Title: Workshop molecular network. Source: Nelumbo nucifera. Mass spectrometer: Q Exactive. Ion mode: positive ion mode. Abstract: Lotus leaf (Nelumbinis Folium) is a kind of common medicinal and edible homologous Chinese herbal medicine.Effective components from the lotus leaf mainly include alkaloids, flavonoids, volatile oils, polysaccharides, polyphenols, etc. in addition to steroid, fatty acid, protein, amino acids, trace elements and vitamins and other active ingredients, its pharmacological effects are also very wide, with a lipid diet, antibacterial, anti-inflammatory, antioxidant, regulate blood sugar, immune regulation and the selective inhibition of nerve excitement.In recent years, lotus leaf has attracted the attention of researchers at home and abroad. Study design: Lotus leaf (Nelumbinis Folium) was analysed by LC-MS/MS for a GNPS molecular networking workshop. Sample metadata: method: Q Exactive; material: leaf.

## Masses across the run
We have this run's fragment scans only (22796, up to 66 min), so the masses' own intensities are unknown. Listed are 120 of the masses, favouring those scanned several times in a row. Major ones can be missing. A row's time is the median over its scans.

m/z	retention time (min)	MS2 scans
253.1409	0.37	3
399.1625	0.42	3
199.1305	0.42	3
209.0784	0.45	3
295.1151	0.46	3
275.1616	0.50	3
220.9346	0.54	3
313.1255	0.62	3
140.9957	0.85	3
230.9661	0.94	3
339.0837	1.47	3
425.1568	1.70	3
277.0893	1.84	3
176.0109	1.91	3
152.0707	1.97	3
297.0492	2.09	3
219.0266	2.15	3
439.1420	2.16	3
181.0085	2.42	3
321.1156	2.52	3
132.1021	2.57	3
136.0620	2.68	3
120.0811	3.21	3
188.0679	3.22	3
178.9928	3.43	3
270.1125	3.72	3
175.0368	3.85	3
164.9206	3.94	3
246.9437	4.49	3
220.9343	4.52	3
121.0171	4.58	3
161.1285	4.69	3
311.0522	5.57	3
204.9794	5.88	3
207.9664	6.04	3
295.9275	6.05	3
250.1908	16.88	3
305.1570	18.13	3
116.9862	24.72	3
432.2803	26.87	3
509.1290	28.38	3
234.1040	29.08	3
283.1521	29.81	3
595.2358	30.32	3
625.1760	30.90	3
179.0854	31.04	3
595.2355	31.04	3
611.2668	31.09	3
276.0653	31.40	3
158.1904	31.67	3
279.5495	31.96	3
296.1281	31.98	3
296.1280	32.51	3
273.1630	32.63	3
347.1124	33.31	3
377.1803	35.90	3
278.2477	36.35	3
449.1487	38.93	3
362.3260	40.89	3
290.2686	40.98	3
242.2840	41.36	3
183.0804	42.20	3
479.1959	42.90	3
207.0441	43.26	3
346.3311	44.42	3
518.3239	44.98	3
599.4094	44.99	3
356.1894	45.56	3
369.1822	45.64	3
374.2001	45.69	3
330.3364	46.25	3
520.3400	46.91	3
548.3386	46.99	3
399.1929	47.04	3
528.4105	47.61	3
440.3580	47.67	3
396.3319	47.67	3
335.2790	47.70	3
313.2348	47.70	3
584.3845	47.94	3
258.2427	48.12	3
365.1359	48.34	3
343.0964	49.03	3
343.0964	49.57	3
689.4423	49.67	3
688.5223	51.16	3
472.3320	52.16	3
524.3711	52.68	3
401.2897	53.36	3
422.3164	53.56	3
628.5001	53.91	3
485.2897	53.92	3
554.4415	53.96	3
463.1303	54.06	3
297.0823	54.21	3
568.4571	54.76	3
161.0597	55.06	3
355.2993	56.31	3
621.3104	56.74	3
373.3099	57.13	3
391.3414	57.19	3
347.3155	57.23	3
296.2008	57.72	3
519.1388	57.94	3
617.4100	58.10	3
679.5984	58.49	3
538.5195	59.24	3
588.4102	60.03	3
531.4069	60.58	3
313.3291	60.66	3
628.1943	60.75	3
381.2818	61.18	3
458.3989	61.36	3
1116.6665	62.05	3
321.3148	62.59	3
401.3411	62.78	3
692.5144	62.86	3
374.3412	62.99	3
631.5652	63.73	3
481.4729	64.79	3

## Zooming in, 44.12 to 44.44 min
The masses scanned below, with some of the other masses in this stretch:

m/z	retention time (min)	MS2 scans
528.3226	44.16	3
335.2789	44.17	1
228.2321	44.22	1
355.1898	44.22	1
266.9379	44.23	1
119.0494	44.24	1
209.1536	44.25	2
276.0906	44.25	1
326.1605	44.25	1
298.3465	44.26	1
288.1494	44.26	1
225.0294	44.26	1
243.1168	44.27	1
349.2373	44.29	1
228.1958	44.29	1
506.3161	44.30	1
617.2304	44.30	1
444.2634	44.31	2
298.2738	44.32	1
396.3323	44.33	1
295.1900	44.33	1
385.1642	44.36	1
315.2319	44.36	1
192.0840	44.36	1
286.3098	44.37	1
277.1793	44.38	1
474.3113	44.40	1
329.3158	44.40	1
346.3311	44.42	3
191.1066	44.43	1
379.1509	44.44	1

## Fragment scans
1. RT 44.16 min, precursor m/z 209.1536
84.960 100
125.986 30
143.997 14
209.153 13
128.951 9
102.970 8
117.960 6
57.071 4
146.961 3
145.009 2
Tentative composition C13H21O2+. The call may need more than this one scan. Much of the strong signal is not assigned to this ion.

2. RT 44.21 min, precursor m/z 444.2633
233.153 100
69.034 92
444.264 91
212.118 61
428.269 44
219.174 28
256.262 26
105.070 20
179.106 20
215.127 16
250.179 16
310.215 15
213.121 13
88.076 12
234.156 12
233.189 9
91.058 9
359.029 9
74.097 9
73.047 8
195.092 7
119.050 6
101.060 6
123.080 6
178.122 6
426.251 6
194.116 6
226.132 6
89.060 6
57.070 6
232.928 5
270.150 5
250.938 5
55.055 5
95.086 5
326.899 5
Fragments with one fitting formula: 123.080 C8H11O+, 105.070 C8H9+, 101.060 C5H9O2+, 95.086 C7H11+, 89.060 C4H9O2+, 88.076 C4H10NO+, 74.097 C4H12N+, 69.034 C4H5O+, 57.070 C4H9+, 55.055 C4H7+.

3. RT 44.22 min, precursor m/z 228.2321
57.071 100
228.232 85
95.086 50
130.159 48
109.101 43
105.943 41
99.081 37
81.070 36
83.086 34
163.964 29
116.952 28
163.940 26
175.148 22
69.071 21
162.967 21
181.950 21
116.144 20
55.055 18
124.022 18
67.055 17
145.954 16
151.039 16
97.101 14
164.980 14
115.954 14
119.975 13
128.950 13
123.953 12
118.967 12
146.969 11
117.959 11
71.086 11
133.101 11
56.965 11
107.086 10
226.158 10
The ion is C14H30NO+.
Ranked candidates for C14H29NO [M+H]+:
Tetradecanamide, CCCCCCCCCCCCCC(N)=O, p=12%
1-aminotetradecan-2-one, CCCCCCCCCCCCC(=O)CN, p=3%
other, p=85%
Peaks:
228.232 C14H30NO+ precursor
130.159 C8H20N+ (C6H10O lost)
116.144 C7H18N+ (C7H12O lost)
109.101 C8H13+
107.086 C8H11+
99.081 C6H11O+ (C8H19N lost)
97.101 C7H13+ (C7H17NO lost)
95.086 C7H11+
83.086 C6H11+ (C8H19NO lost)
81.070 C6H9+
71.086 C5H11+ (C9H19NO lost)
69.071 C5H9+ (C9H21NO lost)
67.055 C5H7+
57.071 C4H9+ (C10H21NO lost)
55.055 C4H7+ (C10H23NO lost)

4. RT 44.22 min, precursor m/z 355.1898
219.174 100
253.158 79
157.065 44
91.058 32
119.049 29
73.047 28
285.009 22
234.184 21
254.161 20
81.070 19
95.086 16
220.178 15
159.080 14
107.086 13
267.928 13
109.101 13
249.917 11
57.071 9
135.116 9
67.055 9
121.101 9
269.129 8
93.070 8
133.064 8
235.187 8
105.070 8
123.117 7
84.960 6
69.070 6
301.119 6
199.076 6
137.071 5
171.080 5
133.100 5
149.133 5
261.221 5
Likely formula C22H26O4 ([M+H]+, ion C22H27O4+). Class: Steroids and steroid derivatives.
Ranked candidates for C22H26O4 [M+H]+:
CC(=O)Oc1ccc2c(c1)C=CC1C2CCC2(C)C(OC(C)=O)CCC12 (in silico), p=13%
other, p=87%
Peaks:
253.158 C18H21O+ (C4H6O3 lost)
219.174 C15H23O+ (C7H4O3 lost)
199.076 C13H11O2+ (C9H16O2 lost)
171.080 C12H11O+ (C10H16O3 lost)
159.080 C11H11O+ (C11H16O3 lost)
157.065 C11H9O+ (C11H18O3 lost)
149.133 C11H17+
135.116 C10H15+
133.100 C10H13+
133.064 C9H9O+
123.117 C9H15+
121.101 C9H13+
119.049 C8H7O+
109.101 C8H13+
107.086 C8H11+
105.070 C8H9+
95.086 C7H11+
93.070 C7H9+
81.070 C6H9+
69.070 C5H9+
67.055 C5H7+
57.071 C4H9+

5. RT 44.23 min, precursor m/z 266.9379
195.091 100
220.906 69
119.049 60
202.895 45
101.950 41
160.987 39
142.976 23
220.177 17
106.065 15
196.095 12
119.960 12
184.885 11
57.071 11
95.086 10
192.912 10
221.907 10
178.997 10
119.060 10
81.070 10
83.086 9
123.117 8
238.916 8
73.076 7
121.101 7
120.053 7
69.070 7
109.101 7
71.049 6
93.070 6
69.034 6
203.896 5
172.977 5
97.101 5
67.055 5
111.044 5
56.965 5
Unassigned.

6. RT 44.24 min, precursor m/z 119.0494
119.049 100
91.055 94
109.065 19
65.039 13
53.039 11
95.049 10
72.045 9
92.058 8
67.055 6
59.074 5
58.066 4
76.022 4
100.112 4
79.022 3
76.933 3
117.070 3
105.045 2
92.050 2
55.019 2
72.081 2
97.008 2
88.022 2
The ion is C8H7O+.
Peaks:
119.049 C8H7O+ precursor
91.055 C7H7+ (CO lost)
65.039 C5H5+ (C3H2O lost)
53.039 C4H5+ (C4H2O lost)

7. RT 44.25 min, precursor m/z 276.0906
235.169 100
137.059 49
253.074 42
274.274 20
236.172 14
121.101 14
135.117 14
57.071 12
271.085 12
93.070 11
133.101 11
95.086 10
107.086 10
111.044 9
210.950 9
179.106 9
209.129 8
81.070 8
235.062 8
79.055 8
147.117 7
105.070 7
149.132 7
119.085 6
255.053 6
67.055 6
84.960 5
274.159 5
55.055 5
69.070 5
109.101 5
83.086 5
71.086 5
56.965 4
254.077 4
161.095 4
Fragments with one fitting formula: 147.117 C11H15+, 135.117 C10H15+, 133.101 C10H13+, 121.101 C9H13+, 119.085 C9H11+, 111.044 C6H7O2+, 107.086 C8H11+, 105.070 C8H9+, 95.086 C7H11+, 93.070 C7H9+, 81.070 C6H9+, 79.055 C6H7+, 67.055 C5H7+.

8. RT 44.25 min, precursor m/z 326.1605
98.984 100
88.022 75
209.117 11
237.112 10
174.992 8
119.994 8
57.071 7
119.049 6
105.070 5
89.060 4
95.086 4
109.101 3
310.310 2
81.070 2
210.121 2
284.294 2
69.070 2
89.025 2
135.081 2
Likely formula C17H27NOS2 ([M+H]+, ion C17H28NOS2+). Much of the strong signal is not assigned to this ion.

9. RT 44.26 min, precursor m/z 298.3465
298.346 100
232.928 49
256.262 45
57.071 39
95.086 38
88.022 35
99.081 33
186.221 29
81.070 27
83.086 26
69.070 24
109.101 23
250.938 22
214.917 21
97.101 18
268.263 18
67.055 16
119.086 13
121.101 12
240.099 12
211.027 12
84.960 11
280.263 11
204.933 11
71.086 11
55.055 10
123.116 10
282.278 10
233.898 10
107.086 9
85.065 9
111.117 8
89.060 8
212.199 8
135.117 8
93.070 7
Tentative composition C20H44N+.

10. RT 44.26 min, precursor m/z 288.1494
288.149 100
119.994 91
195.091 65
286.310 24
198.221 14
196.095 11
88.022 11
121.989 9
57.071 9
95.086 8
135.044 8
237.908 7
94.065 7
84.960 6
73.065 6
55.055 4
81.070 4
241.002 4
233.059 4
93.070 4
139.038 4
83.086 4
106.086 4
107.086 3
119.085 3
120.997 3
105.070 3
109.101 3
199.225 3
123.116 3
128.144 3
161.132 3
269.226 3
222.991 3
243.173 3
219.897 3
Likely formula C19H17N3 ([M+H]+, ion C19H18N3+).

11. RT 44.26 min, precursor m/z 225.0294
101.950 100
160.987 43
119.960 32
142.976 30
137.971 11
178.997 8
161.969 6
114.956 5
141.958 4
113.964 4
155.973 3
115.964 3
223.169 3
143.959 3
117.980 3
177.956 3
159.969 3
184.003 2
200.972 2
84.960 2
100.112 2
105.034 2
Likely inorganic or metal-containing ion.

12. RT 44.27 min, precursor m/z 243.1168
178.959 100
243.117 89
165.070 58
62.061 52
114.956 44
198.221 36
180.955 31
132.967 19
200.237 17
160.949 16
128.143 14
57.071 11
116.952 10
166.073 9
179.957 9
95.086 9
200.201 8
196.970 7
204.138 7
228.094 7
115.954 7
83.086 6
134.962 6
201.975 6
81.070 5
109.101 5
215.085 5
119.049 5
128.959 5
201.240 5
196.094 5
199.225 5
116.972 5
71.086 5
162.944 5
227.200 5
Tentative composition C19H15+. The call may need more than this one scan. Much of the strong signal is not assigned to this ion.

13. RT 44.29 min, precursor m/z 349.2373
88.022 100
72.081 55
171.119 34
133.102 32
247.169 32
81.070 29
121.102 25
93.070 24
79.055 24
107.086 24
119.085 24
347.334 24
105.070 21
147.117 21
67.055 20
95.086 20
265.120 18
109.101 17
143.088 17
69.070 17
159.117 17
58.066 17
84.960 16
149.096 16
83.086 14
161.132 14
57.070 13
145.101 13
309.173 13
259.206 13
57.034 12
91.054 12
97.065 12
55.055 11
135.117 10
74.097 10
The ion is C21H33O4+.
Peaks:
259.206 C18H27O+ (C3H6O3 lost)
247.169 C16H23O2+ (C5H10O2 lost)
161.132 C12H17+ (C9H16O4 lost)
159.117 C12H15+ (C9H18O4 lost)
149.096 C10H13O+
147.117 C11H15+
145.101 C11H13+
135.117 C10H15+
133.102 C10H13+
121.102 C9H13+
119.085 C9H11+
109.101 C8H13+
107.086 C8H11+
105.070 C8H9+
97.065 C6H9O+
95.086 C7H11+
93.070 C7H9+
91.054 C7H7+
83.086 C6H11+
81.070 C6H9+
79.055 C6H7+
69.070 C5H9+
67.055 C5H7+
57.070 C4H9+
57.034 C3H5O+
55.055 C4H7+

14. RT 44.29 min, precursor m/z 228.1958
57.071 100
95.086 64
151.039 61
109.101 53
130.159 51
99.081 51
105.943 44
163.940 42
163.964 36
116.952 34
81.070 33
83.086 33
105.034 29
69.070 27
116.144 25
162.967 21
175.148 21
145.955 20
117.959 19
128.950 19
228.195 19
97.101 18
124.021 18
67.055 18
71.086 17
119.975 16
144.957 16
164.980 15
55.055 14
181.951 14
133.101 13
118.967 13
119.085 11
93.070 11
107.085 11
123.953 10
The ion is C13H26NO2+.
Peaks:
228.195 C13H26NO2+ precursor
175.148 C13H19+ (2 H2O + NH3 lost)
133.101 C10H13+
130.159 C8H20N+ (C5H6O2 lost)
119.085 C9H11+
116.144 C7H18N+ (C6H8O2 lost)
109.101 C8H13+ (C5H13NO2 lost)
107.085 C8H11+
99.081 C6H11O+ (C7H15NO lost)
97.101 C7H13+ (C6H13NO2 lost)
95.086 C7H11+ (C6H15NO2 lost)
93.070 C7H9+
83.086 C6H11+ (C7H15NO2 lost)
81.070 C6H9+ (C7H17NO2 lost)
71.086 C5H11+ (C8H15NO2 lost)
69.070 C5H9+ (C8H17NO2 lost)
67.055 C5H7+ (C8H19NO2 lost)
57.071 C4H9+ (C9H17NO2 lost)
55.055 C4H7+ (C9H19NO2 lost)

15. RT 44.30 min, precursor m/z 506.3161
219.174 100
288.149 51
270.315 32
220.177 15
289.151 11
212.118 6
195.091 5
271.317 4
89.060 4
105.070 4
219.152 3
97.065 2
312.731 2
Unknown.

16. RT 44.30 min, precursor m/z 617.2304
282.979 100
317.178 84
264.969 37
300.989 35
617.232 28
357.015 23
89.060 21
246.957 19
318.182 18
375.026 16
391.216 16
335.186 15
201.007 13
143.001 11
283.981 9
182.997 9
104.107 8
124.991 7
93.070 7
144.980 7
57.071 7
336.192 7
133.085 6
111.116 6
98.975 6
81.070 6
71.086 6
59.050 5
Fragments with one fitting formula: 104.107 C5H14NO+, 93.070 C7H9+, 89.060 C4H9O2+, 81.070 C6H9+. Often a marker: 89.060 (polyethylene glycol unit); isomers are possible. Candidate ion formulas, none certain: C26H41N4O9S2+, score 0.11.

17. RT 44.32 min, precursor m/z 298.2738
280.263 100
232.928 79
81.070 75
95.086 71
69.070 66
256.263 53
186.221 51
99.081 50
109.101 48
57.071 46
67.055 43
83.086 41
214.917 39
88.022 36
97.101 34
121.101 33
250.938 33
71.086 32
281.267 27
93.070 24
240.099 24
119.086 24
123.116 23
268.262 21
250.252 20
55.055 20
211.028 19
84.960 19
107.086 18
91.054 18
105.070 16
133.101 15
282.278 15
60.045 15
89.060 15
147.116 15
The ion is C18H36NO2+.
Peaks:
280.263 C18H34NO+ (H2O lost)
256.263 C16H34NO+ (C2H2O lost)
250.252 C17H32N+ (CH4O2 lost)
186.221 C12H28N+ (C6H8O2 lost)
147.116 C11H15+
133.101 C10H13+
123.116 C9H15+ (C9H21NO2 lost)
121.101 C9H13+
119.086 C9H11+
109.101 C8H13+ (C10H23NO2 lost)
107.086 C8H11+
105.070 C8H9+
99.081 C6H11O+ (C12H25NO lost)
97.101 C7H13+
95.086 C7H11+
93.070 C7H9+
91.054 C7H7+
83.086 C6H11+
81.070 C6H9+
71.086 C5H11+
69.070 C5H9+
67.055 C5H7+
60.045 C2H6NO+
57.071 C4H9+
55.055 C4H7+

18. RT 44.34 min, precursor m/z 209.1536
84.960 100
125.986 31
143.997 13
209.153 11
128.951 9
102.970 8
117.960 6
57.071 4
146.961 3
Tentative composition C13H21O2+. The call may need more than this one scan. Much of the strong signal is not assigned to this ion.

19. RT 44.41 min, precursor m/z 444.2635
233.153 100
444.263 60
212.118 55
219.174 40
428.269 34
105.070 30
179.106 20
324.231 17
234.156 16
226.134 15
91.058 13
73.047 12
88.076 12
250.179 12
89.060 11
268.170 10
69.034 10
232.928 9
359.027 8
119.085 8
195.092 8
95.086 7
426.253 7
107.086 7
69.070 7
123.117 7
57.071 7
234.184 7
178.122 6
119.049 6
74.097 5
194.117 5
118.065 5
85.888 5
Fragments with one fitting formula: 123.117 C9H15+, 119.085 C9H11+, 119.049 C8H7O+, 118.065 C8H8N+, 107.086 C8H11+, 105.070 C8H9+, 95.086 C7H11+, 89.060 C4H9O2+, 88.076 C4H10NO+, 74.097 C4H12N+, 69.070 C5H9+, 69.034 C4H5O+.

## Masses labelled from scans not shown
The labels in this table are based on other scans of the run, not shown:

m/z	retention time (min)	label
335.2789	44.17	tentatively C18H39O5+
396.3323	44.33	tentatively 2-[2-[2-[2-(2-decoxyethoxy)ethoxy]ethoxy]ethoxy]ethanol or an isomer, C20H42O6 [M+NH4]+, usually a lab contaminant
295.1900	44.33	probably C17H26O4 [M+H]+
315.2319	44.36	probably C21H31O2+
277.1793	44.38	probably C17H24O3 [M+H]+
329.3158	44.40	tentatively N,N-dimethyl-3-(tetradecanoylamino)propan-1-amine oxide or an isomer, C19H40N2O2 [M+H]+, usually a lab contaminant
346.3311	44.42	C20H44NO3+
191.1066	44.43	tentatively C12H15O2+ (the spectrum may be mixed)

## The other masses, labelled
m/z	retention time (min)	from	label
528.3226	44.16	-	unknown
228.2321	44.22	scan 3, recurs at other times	C14H30NO+ (perhaps background, or a peak's tail)
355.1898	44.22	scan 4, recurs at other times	probably C22H26O4 [M+H]+ (perhaps background, or a peak's tail)
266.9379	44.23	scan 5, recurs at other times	unknown (perhaps background, or a peak's tail)
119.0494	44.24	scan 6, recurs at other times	C8H7O+ (perhaps background, or a peak's tail)
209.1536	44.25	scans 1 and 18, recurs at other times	tentatively C13H21O2+ (the spectrum may be mixed) (perhaps background, or a peak's tail)
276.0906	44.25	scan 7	unknown
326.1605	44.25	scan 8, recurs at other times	probably C17H27NOS2 [M+H]+ (the spectrum may be mixed) (perhaps background, or a peak's tail)
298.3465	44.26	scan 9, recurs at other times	tentatively C20H44N+ (perhaps background, or a peak's tail)
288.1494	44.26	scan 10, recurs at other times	probably C19H17N3 [M+H]+ (perhaps background, or a peak's tail)
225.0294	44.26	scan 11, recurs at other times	probably an inorganic or metal-containing ion (perhaps background, or a peak's tail)
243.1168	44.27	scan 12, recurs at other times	tentatively C19H15+ (the spectrum may be mixed) (perhaps background, or a peak's tail)
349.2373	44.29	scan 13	C21H33O4+
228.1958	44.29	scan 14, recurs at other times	C13H26NO2+ (perhaps background, or a peak's tail)
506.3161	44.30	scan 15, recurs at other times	unknown (perhaps background, or a peak's tail)
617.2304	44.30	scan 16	unknown
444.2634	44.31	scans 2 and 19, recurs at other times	unknown (perhaps background, or a peak's tail)
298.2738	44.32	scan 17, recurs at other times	C18H36NO2+ (perhaps background, or a peak's tail)
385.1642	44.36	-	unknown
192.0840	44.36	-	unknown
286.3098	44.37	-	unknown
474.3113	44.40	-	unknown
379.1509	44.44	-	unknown